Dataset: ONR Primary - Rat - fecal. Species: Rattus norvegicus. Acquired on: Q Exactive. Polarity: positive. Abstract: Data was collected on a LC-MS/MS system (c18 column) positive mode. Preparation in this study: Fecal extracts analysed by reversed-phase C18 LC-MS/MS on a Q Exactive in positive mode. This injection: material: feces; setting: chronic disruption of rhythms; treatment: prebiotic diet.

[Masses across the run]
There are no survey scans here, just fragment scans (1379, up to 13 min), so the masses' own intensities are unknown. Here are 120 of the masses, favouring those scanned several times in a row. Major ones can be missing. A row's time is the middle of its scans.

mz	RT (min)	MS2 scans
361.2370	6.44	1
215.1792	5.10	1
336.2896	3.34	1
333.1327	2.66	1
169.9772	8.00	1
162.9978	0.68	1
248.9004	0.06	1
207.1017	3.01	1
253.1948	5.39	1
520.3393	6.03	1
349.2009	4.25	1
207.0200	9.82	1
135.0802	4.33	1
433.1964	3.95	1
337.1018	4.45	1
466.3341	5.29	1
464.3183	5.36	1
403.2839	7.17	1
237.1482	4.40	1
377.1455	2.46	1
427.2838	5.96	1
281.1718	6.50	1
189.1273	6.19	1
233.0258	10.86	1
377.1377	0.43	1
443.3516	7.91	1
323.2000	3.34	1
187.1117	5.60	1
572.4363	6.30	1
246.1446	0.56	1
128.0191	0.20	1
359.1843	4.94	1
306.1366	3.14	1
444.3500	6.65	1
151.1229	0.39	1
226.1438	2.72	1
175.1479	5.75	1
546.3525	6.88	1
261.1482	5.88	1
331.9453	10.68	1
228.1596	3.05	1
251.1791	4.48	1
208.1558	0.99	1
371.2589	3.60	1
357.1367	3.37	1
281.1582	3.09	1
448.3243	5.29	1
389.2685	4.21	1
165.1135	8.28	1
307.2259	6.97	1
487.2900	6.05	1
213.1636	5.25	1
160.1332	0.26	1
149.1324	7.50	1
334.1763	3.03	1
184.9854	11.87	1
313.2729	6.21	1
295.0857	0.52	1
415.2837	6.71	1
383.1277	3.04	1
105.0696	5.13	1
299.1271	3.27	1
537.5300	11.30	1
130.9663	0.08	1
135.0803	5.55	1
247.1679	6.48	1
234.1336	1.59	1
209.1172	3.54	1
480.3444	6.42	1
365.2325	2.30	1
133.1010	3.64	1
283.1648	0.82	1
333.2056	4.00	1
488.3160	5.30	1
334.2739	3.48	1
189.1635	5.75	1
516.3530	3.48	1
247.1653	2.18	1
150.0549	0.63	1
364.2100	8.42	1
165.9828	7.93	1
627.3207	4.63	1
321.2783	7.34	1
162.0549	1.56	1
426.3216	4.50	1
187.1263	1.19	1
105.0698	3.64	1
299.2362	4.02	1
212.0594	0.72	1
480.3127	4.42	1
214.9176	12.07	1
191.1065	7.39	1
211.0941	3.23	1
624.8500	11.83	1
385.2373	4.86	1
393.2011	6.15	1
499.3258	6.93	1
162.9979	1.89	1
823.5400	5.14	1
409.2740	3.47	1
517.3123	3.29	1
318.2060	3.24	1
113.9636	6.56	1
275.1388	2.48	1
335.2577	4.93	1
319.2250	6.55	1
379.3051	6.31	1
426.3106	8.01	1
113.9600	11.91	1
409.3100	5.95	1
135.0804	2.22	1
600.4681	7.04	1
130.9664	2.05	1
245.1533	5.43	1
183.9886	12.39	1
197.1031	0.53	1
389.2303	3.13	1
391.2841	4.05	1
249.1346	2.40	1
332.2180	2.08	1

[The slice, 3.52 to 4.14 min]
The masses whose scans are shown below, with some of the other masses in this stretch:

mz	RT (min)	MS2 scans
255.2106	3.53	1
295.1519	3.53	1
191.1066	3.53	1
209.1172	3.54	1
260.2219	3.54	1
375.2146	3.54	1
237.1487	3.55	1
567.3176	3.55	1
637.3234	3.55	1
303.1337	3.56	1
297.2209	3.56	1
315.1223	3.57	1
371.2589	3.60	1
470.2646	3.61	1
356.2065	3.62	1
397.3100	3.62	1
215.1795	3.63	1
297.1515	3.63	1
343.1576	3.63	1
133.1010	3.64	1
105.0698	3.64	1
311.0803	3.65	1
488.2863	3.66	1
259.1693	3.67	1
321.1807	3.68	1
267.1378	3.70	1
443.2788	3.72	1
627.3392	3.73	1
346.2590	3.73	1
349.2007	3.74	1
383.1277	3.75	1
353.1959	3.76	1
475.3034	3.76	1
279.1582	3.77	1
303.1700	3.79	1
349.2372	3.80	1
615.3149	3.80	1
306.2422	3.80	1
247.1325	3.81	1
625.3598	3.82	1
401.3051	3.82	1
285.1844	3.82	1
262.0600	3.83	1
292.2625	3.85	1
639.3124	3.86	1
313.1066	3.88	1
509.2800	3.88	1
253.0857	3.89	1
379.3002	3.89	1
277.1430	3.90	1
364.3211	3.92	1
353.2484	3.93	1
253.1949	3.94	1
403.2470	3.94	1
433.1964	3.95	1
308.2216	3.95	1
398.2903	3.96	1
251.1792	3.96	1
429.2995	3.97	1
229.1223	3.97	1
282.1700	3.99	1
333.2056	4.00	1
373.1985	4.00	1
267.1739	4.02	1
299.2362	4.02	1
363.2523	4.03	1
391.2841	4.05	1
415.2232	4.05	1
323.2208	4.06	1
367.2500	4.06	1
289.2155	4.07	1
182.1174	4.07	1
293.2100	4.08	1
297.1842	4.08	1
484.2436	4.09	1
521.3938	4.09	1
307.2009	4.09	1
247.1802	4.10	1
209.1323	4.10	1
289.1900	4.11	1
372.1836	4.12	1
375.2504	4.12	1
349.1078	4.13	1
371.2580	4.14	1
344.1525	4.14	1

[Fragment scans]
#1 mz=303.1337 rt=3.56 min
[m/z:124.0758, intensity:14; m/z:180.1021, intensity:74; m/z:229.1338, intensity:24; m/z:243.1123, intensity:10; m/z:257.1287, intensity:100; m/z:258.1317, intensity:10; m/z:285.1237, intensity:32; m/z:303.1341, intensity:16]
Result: C16H19N2O4+; most likely C16H18N2O4 as [M+H]+. No structure assigned.
Structure candidates for C16H18N2O4 [M+H]+, most likely first: C=CC1=C(C)C(=CC2=C(C)C(CCC(=O)O)C(=O)N2)NC1=O 17%; other 83%
Peak assignments: 303.1341 C16H19N2O4+ precursor; 285.1237 C16H17N2O3+; 257.1287 C15H17N2O2+; 243.1123 C14H15N2O2+; 229.1338 C14H17N2O+; 180.1021 C10H14NO2+; 124.0758 C7H10NO+

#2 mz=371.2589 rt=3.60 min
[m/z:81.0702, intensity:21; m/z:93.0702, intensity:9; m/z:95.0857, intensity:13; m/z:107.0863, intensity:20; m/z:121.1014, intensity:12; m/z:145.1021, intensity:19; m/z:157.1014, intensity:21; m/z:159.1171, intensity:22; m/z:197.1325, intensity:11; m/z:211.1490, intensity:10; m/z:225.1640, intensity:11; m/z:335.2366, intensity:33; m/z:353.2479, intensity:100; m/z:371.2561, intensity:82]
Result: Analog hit: Muricholic acid | CC(CCC(=O)O)C1CCC2C3C(O)C(O)C4CC(O)CCC4(C)C3CCC12C | [M+H-2H2O]+ | delta -2.0157 | -H2. That gives C24H35O3+. Treat the relationship as a lead only.
Peak assignments: 371.2561 C24H35O3+ precursor; 353.2479 C24H33O2+; 335.2366 C24H31O+; 225.1640 C17H21+; 211.1490 C16H19+; 197.1325 C15H17+; 159.1171 C12H15+; 157.1014 C12H13+; 145.1021 C11H13+; 121.1014 C9H13+; 107.0863 C8H11+; 95.0857 C7H11+; 93.0702 C7H9+; 81.0702 C6H9+

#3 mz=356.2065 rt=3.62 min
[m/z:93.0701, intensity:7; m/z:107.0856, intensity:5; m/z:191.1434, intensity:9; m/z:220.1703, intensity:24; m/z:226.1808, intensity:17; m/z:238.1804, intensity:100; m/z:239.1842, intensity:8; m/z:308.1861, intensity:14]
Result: Ion formula probably C18H30NO6+.
Peak assignments: 308.1861 C17H26NO4+; 238.1804 C14H24NO2+; 226.1808 C13H24NO2+; 220.1703 C14H22NO+; 191.1434 C13H19O+; 107.0856 C8H11+; 93.0701 C7H9+

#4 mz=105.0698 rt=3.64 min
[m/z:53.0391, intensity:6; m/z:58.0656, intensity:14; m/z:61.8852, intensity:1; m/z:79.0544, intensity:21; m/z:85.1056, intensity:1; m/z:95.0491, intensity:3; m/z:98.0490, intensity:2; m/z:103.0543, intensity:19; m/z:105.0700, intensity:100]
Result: The ion is C8H9+.

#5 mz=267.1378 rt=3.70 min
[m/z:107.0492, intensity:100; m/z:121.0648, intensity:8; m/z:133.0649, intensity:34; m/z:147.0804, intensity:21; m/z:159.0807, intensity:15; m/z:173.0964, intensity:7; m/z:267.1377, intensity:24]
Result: The ion is C18H19O2+.
Peak assignments: 267.1377 C18H19O2+ precursor; 173.0964 C12H13O+; 159.0807 C11H11O+; 147.0804 C10H11O+; 133.0649 C9H9O+; 121.0648 C8H9O+; 107.0492 C7H7O+

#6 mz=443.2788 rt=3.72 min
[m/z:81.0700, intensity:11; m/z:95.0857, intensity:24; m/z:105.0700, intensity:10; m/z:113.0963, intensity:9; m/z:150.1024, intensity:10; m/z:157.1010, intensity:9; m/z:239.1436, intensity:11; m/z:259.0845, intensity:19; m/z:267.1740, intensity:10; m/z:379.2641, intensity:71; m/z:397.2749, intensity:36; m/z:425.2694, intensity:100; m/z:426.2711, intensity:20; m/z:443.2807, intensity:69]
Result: The ion is C27H39O5+.
Peak assignments: 443.2807 C27H39O5+ precursor; 425.2694 C27H37O4+; 397.2749 C26H37O3+; 379.2641 C26H35O2+; 267.1740 C19H23O+; 239.1436 C17H19O+; 157.1010 C12H13+; 113.0963 C7H13O+; 105.0700 C8H9+; 95.0857 C7H11+; 81.0700 C6H9+

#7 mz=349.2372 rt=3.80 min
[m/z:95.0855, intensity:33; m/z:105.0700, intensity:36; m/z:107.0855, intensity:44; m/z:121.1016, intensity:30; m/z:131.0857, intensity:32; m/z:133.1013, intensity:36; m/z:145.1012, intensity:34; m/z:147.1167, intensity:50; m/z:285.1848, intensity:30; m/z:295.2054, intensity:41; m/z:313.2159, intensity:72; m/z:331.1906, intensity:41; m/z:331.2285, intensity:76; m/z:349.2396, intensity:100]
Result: [M+H]+ of C21H32O4; a weak lead is Alfadolone, CC12CC(=O)C3C(CCC4CC(O)CCC43C)C1CCC2C(=O)CO or something close to it. Likely class: Steroids and steroid derivatives.
Structure candidates, most likely first: Alfadolone, CC12CC(=O)C3C(CCC4CC(O)CCC43C)C1CCC2C(=O)CO as [M+H]+ 46%; CC(=O)C1CCC2C3CCC4CC(O)C(O)CC4(C)C3C(=O)CC12C as [M+H]+ 7%; CC(=O)C1(O)CCC2C3CCC4CC(O)CCC4(C)C3C(=O)CC21C as [M+H]+ 6%; CC12CCC(O)CC1CCC1C2C(O)CC2(C)C1CCC2(O)C(=O)CO as [M+H-H2O]+ 6%; other 35%
Peak assignments: 349.2396 C21H33O4+ precursor; 331.2285 C21H31O3+; 313.2159 C21H29O2+; 295.2054 C21H27O+; 285.1848 C19H25O2+; 147.1167 C11H15+; 145.1012 C11H13+; 133.1013 C10H13+; 131.0857 C10H11+; 121.1016 C9H13+; 107.0855 C8H11+; 105.0700 C8H9+; 95.0855 C7H11+

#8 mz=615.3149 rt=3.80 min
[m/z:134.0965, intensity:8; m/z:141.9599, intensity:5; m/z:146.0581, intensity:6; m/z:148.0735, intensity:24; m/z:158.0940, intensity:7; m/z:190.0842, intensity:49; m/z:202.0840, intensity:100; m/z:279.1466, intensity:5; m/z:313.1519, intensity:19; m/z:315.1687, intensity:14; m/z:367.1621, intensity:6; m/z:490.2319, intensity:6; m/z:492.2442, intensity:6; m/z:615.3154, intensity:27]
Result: Tentatively Urobilinogen, CCC1=C(C)C(Cc2[nH]c(Cc3[nH]c(CC4NC(=O)C(C)=C4CC)c(C)c3CCC(=O)O)c(CCC(=O)O)c2C)NC1=O (C33H44N4O6, [M+Na]+). Likely class: Tetrapyrroles and derivatives.
Structure candidates for C33H44N4O6 [M+Na]+, most likely first: Urobilinogen, CCC1=C(C)C(Cc2[nH]c(Cc3[nH]c(CC4NC(=O)C(C)=C4CC)c(C)c3CCC(=O)O)c(CCC(=O)O)c2C)NC1=O 67%; CCC1=C(C)C(Cc2[nH]c(Cc3[nH]c(CC4NC(=O)C(CC)=C4C)c(C)c3CCC(=O)O)c(CCC(=O)O)c2C)NC1=O 8%; other 25%
Peak assignments: 615.3154 C33H44N4NaO6+ precursor; 490.2319 C26H33N3NaO5+; 315.1687 C16H24N2NaO3+; 202.0840 C10H13NNaO2+; 190.0842 C9H13NNaO2+; 158.0940 C9H13NNa+; 148.0735 C7H11NNaO+; 146.0581 C7H9NNaO+; 134.0965 C9H12N+

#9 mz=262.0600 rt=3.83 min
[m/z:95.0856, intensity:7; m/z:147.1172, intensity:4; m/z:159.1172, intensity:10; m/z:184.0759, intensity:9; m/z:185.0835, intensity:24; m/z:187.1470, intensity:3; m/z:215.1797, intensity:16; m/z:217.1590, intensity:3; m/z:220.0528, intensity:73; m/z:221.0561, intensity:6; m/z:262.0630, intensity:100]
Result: C14H13ClNO2+; most likely C14H12ClNO2 as [M+H]+. No structure assigned.
Peak assignments: 262.0630 C14H13ClNO2+ precursor; 220.0528 C12H11ClNO+; 185.0835 C12H11NO+•; 184.0759 C12H10NO+

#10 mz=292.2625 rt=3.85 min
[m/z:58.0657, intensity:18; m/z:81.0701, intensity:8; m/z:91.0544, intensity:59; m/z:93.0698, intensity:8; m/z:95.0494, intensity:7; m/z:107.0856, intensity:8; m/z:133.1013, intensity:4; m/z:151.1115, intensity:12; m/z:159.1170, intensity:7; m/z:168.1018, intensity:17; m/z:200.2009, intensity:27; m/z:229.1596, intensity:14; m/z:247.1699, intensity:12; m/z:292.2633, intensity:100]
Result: C19H34NO+; most likely C19H34NO as [M]+. No structure assigned.
Structure candidates for C19H34NO [M]+, most likely first: C[N+](C)(CCCCCCCCCCO)Cc1ccccc1 (in silico) 17%; other 83%
Peak assignments: 292.2633 C19H34NO+ precursor; 200.2009 C12H26NO+; 159.1170 C12H15+; 151.1115 C10H15O+; 133.1013 C10H13+; 107.0856 C8H11+; 95.0494 C6H7O+; 93.0698 C7H9+; 91.0544 C7H7+; 81.0701 C6H9+; 58.0657 C3H8N+

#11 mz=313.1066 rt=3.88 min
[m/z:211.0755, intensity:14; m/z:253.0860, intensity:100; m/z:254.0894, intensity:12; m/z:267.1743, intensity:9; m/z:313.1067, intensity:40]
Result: Ion formula probably C18H17O5+.
Peak assignments: 313.1067 C18H17O5+ precursor; 253.0860 C16H13O3+; 211.0755 C14H11O2+

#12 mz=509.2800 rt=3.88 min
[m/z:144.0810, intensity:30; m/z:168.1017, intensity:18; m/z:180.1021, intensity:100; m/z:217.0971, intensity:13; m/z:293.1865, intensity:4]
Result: Small ions: 144.0810 C10H10N+. Tentative formulas, best first: C33H37N2O3+ 0.48. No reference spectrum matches.

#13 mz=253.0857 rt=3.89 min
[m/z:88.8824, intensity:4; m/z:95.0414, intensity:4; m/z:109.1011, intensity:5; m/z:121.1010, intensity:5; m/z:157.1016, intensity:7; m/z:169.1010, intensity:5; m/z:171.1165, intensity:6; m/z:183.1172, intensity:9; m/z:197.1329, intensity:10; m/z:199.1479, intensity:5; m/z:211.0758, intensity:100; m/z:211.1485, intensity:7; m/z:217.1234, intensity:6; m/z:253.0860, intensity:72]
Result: Ion formula probably C16H13O3+. A better scan would help confirm this.
Structure candidates for C16H12O3 [M+H]+, most likely first: 1-(6-acetyldibenzofuran-3-yl)ethanone, CC(=O)c1ccc2c(c1)oc1c(C(C)=O)cccc12 10%; other 90%
Peak assignments: 253.0860 C16H13O3+ precursor; 211.0758 C14H11O2+; 169.1010 C13H13+

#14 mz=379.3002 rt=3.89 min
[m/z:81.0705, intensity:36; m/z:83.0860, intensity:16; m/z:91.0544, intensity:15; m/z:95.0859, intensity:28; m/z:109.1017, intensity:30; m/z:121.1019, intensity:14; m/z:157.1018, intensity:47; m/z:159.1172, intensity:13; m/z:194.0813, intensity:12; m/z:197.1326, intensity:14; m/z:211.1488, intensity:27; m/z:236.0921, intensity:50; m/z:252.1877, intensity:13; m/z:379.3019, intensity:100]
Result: Ion formula probably C27H39O+.
Structure candidates for C27H42O3 [M+H-2H2O]+, most likely first: CC(C=CCC(C)(C)O)C1CCC2C3=CC=C4CC(O)CC(O)C4(C)C3CCC21C 11%; other 89%
Peak assignments: 379.3019 C27H39O+ precursor; 252.1877 C19H24+•; 211.1488 C16H19+; 197.1326 C15H17+; 159.1172 C12H15+; 157.1018 C12H13+; 121.1019 C9H13+; 109.1017 C8H13+; 95.0859 C7H11+; 91.0544 C7H7+; 83.0860 C6H11+; 81.0705 C6H9+

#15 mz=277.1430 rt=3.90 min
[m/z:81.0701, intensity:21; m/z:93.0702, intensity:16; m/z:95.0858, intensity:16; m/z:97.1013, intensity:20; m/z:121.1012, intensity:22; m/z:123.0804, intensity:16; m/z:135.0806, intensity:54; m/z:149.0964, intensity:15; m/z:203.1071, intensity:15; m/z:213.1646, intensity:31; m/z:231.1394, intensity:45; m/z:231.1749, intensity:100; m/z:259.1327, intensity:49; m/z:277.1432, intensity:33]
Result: The ion is C16H21O4+.
Structure candidates, most likely first: CC(=CCC1=C(C)C(=O)C(C)=C(C)C1=O)CCC(=O)O as [M+H]+ 10%; Cc1c(C)c(O)c(C=CC2(C)CCC(=O)O2)c(C)c1O as [M+H]+ 5%; Tocopheronic acid, CC1=C(C)C(=O)C(CCC(C)(O)CCC(=O)O)=C(C)C1=O as [M+H-H2O]+ 4%; other 81%
Peak assignments: 277.1432 C16H21O4+ precursor; 259.1327 C16H19O3+; 203.1071 C13H15O2+; 149.0964 C10H13O+; 135.0806 C9H11O+; 123.0804 C8H11O+; 121.1012 C9H13+; 97.1013 C7H13+; 95.0858 C7H11+; 93.0702 C7H9+; 81.0701 C6H9+

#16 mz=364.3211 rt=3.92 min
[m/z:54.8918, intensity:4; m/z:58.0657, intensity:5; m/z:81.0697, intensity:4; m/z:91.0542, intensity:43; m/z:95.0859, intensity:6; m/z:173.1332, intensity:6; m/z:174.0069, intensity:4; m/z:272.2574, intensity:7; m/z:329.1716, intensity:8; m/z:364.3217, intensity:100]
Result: C23H42NO2+; most likely C23H42NO2 as [M]+. No structure assigned. Likely class: Benzene and substituted derivatives.
Structure candidates for C23H42NO2 [M]+, most likely first: benzoxonium chloride, CCCCCCCCCCCC[N+](CCO)(CCO)Cc1ccccc1 20%; C[N+](C)(CCCCCCCCCCCCC(O)CO)Cc1ccccc1 (in silico) 13%; other 67%
Peak assignments: 364.3217 C23H42NO2+ precursor; 173.1332 C13H17+; 95.0859 C7H11+; 91.0542 C7H7+; 81.0697 C6H9+; 58.0657 C3H8N+

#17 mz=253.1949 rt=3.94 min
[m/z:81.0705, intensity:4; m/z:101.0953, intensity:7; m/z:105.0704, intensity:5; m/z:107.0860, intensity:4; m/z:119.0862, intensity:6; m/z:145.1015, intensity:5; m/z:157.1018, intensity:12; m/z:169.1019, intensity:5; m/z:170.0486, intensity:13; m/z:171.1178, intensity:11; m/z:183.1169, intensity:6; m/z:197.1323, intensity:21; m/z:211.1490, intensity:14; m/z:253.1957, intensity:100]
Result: Ion formula probably C19H25+. Possibly formed in the source.
Peak assignments: 253.1957 C19H25+ precursor; 211.1490 C16H19+; 197.1323 C15H17+; 183.1169 C14H15+; 171.1178 C13H15+; 169.1019 C13H13+; 157.1018 C12H13+; 145.1015 C11H13+; 119.0862 C9H11+; 107.0860 C8H11+; 105.0704 C8H9+; 81.0705 C6H9+

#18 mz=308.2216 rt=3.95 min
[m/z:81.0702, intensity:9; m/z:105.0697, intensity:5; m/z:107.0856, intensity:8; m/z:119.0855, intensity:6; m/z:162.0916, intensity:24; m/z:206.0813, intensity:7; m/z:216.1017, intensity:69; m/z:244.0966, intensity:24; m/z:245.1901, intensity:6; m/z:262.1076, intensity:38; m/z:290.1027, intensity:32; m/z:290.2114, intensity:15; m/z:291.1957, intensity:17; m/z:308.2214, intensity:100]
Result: The ion is C18H30NO3+. A better scan would help confirm this.

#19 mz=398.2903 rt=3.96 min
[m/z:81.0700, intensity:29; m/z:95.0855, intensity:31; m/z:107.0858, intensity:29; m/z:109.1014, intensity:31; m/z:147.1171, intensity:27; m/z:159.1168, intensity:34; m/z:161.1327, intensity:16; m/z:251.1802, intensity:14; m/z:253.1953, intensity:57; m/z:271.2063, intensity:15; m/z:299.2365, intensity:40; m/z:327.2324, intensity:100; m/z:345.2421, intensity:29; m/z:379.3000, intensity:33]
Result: C22H40NO5+; most likely C22H36O5 as [M+NH4]+. No structure assigned. Likely class: Steroids and steroid derivatives.
Structure candidates for C22H36O5 [M+NH4]+, most likely first: Dinorhyocholic acid, CC(C(=O)O)C1CCC2C3C(O)C(O)C4CC(O)CCC4(C)C3CCC12C 11%; Dinoravicholic acid, CC(C(=O)O)C1C(O)CC2C3C(O)CC4CC(O)CCC4(C)C3CCC21C 7%; CC(C(=O)O)C1CCC2C3CCC4CC(O)(O)CCC4(C)C3CC(O)C12C 4%; other 78%
Peak assignments: 345.2421 C22H33O3+; 327.2324 C22H31O2+; 299.2365 C21H31O+; 271.2063 C19H27O+; 253.1953 C19H25+; 251.1802 C19H23+; 161.1327 C12H17+; 159.1168 C12H15+; 147.1171 C11H15+; 109.1014 C8H13+; 107.0858 C8H11+; 95.0855 C7H11+; 81.0700 C6H9+

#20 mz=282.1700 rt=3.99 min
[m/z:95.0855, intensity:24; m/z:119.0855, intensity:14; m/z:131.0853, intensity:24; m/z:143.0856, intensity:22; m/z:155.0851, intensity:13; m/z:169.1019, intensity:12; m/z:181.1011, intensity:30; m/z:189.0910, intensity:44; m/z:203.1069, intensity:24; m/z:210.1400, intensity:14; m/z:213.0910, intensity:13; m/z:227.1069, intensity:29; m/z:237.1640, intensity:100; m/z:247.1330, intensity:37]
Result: C15H24NO4+; most likely C15H20O4 as [M+NH4]+. No structure assigned.
Peak assignments: 247.1330 C15H19O3+; 203.1069 C13H15O2+; 189.0910 C12H13O2+; 181.1011 C14H13+; 169.1019 C13H13+; 155.0851 C12H11+; 143.0856 C11H11+; 131.0853 C10H11+; 119.0855 C9H11+; 95.0855 C7H11+

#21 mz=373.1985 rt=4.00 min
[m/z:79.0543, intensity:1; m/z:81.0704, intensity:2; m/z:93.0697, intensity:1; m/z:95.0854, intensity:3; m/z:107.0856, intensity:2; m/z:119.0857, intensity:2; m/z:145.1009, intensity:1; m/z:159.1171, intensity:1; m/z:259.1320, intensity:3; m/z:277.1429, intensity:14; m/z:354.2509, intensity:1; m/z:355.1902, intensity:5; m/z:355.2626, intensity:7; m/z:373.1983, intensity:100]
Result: C20H30NaO5+; most likely C20H30O5 as [M+Na]+. No structure assigned.
Peak assignments: 373.1983 C20H30NaO5+ precursor; 277.1429 C16H21O4+; 159.1171 C12H15+; 145.1009 C11H13+; 119.0857 C9H11+; 107.0856 C8H11+; 95.0854 C7H11+; 93.0697 C7H9+; 81.0704 C6H9+; 79.0543 C6H7+

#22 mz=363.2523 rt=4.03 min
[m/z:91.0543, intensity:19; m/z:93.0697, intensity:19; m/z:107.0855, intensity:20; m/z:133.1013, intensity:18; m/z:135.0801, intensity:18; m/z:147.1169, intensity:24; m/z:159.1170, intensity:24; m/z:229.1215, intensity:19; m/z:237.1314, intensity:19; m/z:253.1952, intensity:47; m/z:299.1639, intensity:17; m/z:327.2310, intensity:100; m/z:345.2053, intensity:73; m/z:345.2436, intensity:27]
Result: The ion is C22H35O4+. Likely class: Steroids and steroid derivatives.
Structure candidates for C22H34O4 [M+H]+, most likely first: CCOC(=O)C1CCC2C3CCC4CC(O)CCC4(C)C3C(=O)CC12C 9%; CC(C(=O)O)C1CCC2C3CCC4CC(O)CCC4(C)C3C(=O)CC12C 3%; other 88%
Peak assignments: 345.2436 C22H33O3+; 327.2310 C22H31O2+; 253.1952 C19H25+; 159.1170 C12H15+; 147.1169 C11H15+; 135.0801 C9H11O+; 133.1013 C10H13+; 107.0855 C8H11+; 93.0697 C7H9+; 91.0543 C7H7+

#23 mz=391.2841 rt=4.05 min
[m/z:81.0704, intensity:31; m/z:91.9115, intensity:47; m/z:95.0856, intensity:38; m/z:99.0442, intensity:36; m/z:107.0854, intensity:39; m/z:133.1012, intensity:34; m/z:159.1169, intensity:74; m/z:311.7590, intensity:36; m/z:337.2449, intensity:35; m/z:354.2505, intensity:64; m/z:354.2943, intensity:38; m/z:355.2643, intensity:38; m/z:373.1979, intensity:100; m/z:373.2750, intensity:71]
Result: C24H39O4+; most likely C24H38O4 as [M+H]+. No structure assigned.
Structure candidates for C24H38O4 [M+H]+, most likely first: 3a,7k-chenodeoxy-cholic-acid, CC(CCC(=O)O)C1CCC2C3C(=O)CC4CC(O)CCC4(C)C3CCC12C 9%; 3beta-Hydroxy-11-oxo-5beta-cholan-24-oic Acid, CC(CCC(=O)O)C1CCC2C3CCC4CC(O)CCC4(C)C3C(=O)CC12C 8%; 12-Ketolithocholic acid, CC(CCC(=O)O)C1CCC2C3CCC4CC(O)CCC4(C)C3CC(=O)C12C 4%; CC(CCC(=O)O)C1CCC2C3CC(=O)C4CC(O)CCC4(C)C3CCC12C 3%; other 76%
Peak assignments: 373.2750 C24H37O3+; 355.2643 C24H35O2+; 159.1169 C12H15+; 133.1012 C10H13+; 107.0854 C8H11+; 99.0442 C5H7O2+; 95.0856 C7H11+; 81.0704 C6H9+

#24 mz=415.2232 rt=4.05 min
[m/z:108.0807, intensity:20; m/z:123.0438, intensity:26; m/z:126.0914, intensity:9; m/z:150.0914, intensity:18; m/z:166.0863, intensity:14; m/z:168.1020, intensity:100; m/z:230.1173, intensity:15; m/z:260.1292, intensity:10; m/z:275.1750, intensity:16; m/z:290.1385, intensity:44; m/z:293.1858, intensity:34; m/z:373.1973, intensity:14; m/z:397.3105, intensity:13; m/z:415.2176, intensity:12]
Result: Ion formula probably C23H31N2O5+.
Peak assignments: 293.1858 C16H25N2O3+; 290.1385 C16H20NO4+; 275.1750 C16H23N2O2+; 260.1292 C15H18NO3+; 230.1173 C14H16NO2+; 168.1020 C9H14NO2+; 166.0863 C9H12NO2+; 150.0914 C9H12NO+; 126.0914 C7H12NO+; 123.0438 C7H7O2+; 108.0807 C7H10N+

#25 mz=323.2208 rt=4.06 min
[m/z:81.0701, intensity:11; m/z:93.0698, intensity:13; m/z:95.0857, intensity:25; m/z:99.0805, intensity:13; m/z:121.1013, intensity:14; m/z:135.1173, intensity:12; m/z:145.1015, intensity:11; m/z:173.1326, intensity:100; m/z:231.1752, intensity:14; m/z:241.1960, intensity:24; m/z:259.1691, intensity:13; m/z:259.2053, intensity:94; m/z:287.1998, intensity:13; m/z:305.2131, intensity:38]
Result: C19H31O4+; most likely C19H30O4 as [M+H]+. No structure assigned.
Peak assignments: 287.1998 C19H27O2+; 259.2053 C18H27O+; 259.1691 C17H23O2+; 241.1960 C18H25+; 231.1752 C16H23O+; 173.1326 C13H17+; 145.1015 C11H13+; 135.1173 C10H15+; 121.1013 C9H13+; 99.0805 C6H11O+; 95.0857 C7H11+; 93.0698 C7H9+; 81.0701 C6H9+

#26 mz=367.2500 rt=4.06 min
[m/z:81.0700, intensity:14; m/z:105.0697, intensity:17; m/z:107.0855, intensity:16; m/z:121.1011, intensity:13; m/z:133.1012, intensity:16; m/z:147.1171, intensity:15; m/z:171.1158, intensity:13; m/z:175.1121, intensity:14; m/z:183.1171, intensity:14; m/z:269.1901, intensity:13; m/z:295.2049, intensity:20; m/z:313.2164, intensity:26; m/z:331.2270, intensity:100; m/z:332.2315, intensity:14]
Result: Small ions: 147.1171 C11H15+, 133.1012 C10H13+, 121.1011 C9H13+, 107.0855 C8H11+, 105.0697 C8H9+, 81.0700 C6H9+. No confident formula. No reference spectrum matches.

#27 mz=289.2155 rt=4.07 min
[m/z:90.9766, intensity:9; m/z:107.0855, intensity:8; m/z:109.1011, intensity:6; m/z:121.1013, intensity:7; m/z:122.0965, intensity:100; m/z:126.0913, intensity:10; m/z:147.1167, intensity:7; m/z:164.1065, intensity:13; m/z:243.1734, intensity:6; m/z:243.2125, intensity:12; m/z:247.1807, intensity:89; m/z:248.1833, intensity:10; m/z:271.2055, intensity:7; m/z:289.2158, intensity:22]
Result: Ion formula probably C19H29O2+. A better scan would help confirm this. Much of the strong signal is not assigned to this ion.

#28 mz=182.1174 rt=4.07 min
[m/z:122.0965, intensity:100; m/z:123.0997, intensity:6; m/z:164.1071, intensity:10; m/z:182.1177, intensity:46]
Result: The ion is C10H16NO2+.
Peak assignments: 182.1177 C10H16NO2+ precursor; 164.1071 C10H14NO+; 122.0965 C8H12N+

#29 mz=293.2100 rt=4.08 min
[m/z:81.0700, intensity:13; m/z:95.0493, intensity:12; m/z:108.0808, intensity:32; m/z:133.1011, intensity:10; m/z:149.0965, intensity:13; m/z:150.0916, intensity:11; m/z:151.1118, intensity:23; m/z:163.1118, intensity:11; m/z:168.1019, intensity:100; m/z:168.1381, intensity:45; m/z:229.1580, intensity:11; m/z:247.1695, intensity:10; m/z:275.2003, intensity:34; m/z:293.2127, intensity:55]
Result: The ion is C18H29O3+.

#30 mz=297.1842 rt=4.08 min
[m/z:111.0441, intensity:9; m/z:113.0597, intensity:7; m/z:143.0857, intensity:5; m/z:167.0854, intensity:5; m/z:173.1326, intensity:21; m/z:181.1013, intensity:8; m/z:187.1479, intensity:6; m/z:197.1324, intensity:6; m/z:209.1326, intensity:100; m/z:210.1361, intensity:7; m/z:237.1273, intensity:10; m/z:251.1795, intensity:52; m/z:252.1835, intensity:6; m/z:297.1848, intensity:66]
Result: C20H25O2+; most likely C20H24O2 as [M+H]+. No structure assigned.
Structure candidates for C20H24O2 [M+H]+, most likely first: CC(C)c1ccc2c(c1)CCC1C3=C(CCC21C)C(=O)OC3 44%; other 56%
Peak assignments: 297.1848 C20H25O2+ precursor; 251.1795 C19H23+; 237.1273 C17H17O+; 209.1326 C16H17+; 197.1324 C15H17+; 187.1479 C14H19+; 181.1013 C14H13+; 173.1326 C13H17+; 167.0854 C13H11+; 143.0857 C11H11+; 113.0597 C6H9O2+; 111.0441 C6H7O2+

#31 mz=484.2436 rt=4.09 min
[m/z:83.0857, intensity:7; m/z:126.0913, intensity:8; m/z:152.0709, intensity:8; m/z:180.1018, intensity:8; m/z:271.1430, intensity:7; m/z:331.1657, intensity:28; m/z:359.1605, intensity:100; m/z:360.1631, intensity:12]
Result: The ion is C26H34N3O6+. Likely class: Tetrapyrroles and derivatives.
Peak assignments: 359.1605 C19H23N2O5+; 331.1657 C18H23N2O4+; 180.1018 C10H14NO2+; 152.0709 C8H10NO2+; 126.0913 C7H12NO+; 83.0857 C6H11+

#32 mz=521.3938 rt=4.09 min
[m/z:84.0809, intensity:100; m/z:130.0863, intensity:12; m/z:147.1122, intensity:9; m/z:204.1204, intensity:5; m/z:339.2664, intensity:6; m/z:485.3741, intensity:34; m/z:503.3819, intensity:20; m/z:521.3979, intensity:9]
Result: C30H53N2O5+; most likely C30H52N2O5 as [M+H]+. No structure assigned. Likely class: Steroids and steroid derivatives.
Structure candidates for C30H52N2O5 [M+H]+, most likely first: Lys-CDCA, CC(CCC(=O)NC(CCCCN)C(=O)O)C1CCC2C3C(O)CC4CC(O)CCC4(C)C3CCC12C 5%; CC(CCC(=O)NCCCCC(N)C(=O)O)C1CCC2C3C(O)CC4CC(O)CCC4(C)C3CCC12C (in silico) 4%; CC(CCC(=O)NCCCCC(N)C(=O)O)C1CCC2C3CCC4CC(O)CCC4(C)C3CC(O)C12C 4%; CC(CCC(=O)NCCCCC(N)C(=O)O)C1CCC2C3CC(O)C4CC(O)CCC4(C)C3CCC12C (in silico) 4%; other 83%
Peak assignments: 521.3979 C30H53N2O5+ precursor; 485.3741 C30H49N2O3+; 147.1122 C6H15N2O2+; 130.0863 C6H12NO2+; 84.0809 C5H10N+

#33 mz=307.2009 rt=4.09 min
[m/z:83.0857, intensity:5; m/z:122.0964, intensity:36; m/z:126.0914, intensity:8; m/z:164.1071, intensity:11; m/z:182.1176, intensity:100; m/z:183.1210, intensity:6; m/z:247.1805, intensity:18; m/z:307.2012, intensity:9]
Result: Ion formula probably C17H27N2O3+.
Peak assignments: 307.2012 C17H27N2O3+ precursor; 247.1805 C15H23N2O+; 182.1176 C10H16NO2+; 164.1071 C10H14NO+; 126.0914 C7H12NO+; 122.0964 C8H12N+; 83.0857 C6H11+

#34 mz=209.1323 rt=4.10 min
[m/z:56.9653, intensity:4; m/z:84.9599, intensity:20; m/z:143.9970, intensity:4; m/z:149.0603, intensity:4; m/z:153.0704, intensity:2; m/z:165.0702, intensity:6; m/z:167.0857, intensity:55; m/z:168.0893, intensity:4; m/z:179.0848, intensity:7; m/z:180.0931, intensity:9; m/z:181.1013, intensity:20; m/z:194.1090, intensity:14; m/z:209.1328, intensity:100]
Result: The ion is C16H17+.
Peak assignments: 209.1328 C16H17+ precursor; 194.1090 C15H14+•; 181.1013 C14H13+; 180.0931 C14H12+•; 179.0848 C14H11+; 167.0857 C13H11+; 165.0702 C13H9+; 153.0704 C12H9+

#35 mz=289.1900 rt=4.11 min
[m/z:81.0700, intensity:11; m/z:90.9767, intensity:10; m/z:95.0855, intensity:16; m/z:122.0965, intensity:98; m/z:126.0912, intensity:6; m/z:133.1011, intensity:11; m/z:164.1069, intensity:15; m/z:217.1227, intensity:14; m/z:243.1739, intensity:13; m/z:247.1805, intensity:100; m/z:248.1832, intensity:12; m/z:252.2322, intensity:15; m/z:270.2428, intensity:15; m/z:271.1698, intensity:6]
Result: The ion is C17H25N2O2+.
Peak assignments: 247.1805 C15H23N2O+; 217.1227 C14H17O2+; 164.1069 C10H14NO+; 133.1011 C10H13+; 126.0912 C7H12NO+; 122.0965 C8H12N+; 95.0855 C7H11+; 81.0700 C6H9+

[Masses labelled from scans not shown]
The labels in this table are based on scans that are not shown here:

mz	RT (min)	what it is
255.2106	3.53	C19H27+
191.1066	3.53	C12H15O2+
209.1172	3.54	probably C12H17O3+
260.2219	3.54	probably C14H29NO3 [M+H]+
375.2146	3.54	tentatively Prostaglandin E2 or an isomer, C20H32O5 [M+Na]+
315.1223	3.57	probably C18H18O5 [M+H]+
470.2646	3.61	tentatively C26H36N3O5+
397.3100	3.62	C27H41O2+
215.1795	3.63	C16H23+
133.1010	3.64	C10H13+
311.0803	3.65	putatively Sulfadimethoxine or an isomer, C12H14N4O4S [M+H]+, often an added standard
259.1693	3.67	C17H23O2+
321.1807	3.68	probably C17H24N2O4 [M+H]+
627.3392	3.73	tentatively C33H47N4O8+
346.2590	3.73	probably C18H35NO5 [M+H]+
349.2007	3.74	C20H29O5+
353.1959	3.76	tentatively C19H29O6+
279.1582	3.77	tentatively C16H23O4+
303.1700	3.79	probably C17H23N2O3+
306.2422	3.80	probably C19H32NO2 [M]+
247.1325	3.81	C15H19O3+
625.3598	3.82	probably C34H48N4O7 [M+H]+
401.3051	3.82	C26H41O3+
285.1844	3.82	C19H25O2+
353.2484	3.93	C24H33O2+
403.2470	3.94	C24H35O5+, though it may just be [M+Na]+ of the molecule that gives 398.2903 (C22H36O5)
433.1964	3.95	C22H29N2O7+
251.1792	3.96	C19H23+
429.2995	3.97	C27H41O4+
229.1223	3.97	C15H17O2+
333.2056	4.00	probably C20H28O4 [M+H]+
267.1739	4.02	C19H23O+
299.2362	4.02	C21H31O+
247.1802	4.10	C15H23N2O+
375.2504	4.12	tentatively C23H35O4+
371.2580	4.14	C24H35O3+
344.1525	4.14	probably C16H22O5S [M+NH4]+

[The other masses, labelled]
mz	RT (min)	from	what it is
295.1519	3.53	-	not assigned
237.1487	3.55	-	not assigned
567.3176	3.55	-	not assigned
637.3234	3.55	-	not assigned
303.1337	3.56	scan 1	probably C16H18N2O4 [M+H]+
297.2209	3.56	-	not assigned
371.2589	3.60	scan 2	C24H35O3+
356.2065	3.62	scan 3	tentatively C18H30NO6+
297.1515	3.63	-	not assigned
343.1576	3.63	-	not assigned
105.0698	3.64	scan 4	probably C8H9+
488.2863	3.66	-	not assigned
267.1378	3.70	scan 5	C18H19O2+
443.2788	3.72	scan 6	C27H39O5+
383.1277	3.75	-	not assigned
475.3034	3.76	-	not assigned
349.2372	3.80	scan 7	tentatively Alfadolone or an isomer, C21H32O4 [M+H]+
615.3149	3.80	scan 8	tentatively Urobilinogen, C33H44N4O6 [M+Na]+
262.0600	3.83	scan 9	probably C14H12ClNO2 [M+H]+
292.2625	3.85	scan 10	probably C19H34NO [M]+
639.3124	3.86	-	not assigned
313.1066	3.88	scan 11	tentatively C18H17O5+
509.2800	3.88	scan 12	not assigned
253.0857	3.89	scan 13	tentatively C16H13O3+
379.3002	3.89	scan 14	tentatively C27H39O+
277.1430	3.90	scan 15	C16H21O4+
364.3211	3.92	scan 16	probably C23H42NO2 [M]+
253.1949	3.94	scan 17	tentatively C19H25+
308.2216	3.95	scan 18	probably C18H30NO3+
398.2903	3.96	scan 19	probably C22H36O5 [M+NH4]+
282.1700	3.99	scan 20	probably C15H20O4 [M+NH4]+
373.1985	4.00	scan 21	probably C20H30O5 [M+Na]+
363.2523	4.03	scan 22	C22H35O4+
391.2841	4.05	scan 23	probably C24H38O4 [M+H]+
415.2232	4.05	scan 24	tentatively C23H31N2O5+
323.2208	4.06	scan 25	probably C19H30O4 [M+H]+
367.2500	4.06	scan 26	not assigned
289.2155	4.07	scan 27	tentatively C19H29O2+ (the spectrum may be mixed)
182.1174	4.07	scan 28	C10H16NO2+
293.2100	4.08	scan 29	probably C18H29O3+
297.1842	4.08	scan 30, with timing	probably [M+H-2H2O]+ of the molecule that gives 333.2056 (C20H28O4)
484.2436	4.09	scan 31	C26H34N3O6+
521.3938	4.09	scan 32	probably C30H52N2O5 [M+H]+
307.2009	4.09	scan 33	tentatively C17H27N2O3+
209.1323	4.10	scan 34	C16H17+
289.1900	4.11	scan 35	C17H25N2O2+
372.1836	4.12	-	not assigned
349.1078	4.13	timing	probably [M+Na]+ of the molecule that gives 344.1525 (C16H22O5S)

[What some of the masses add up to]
- At 4.00 min, 2 masses probably come from one molecule, C20H28O4: 333.2056 [M+H]+ and 297.1842 [M+H-2H2O]+.
- At 4.14 min, 2 masses probably come from one molecule, C16H22O5S: 344.1525 [M+NH4]+ and 349.1078 [M+Na]+.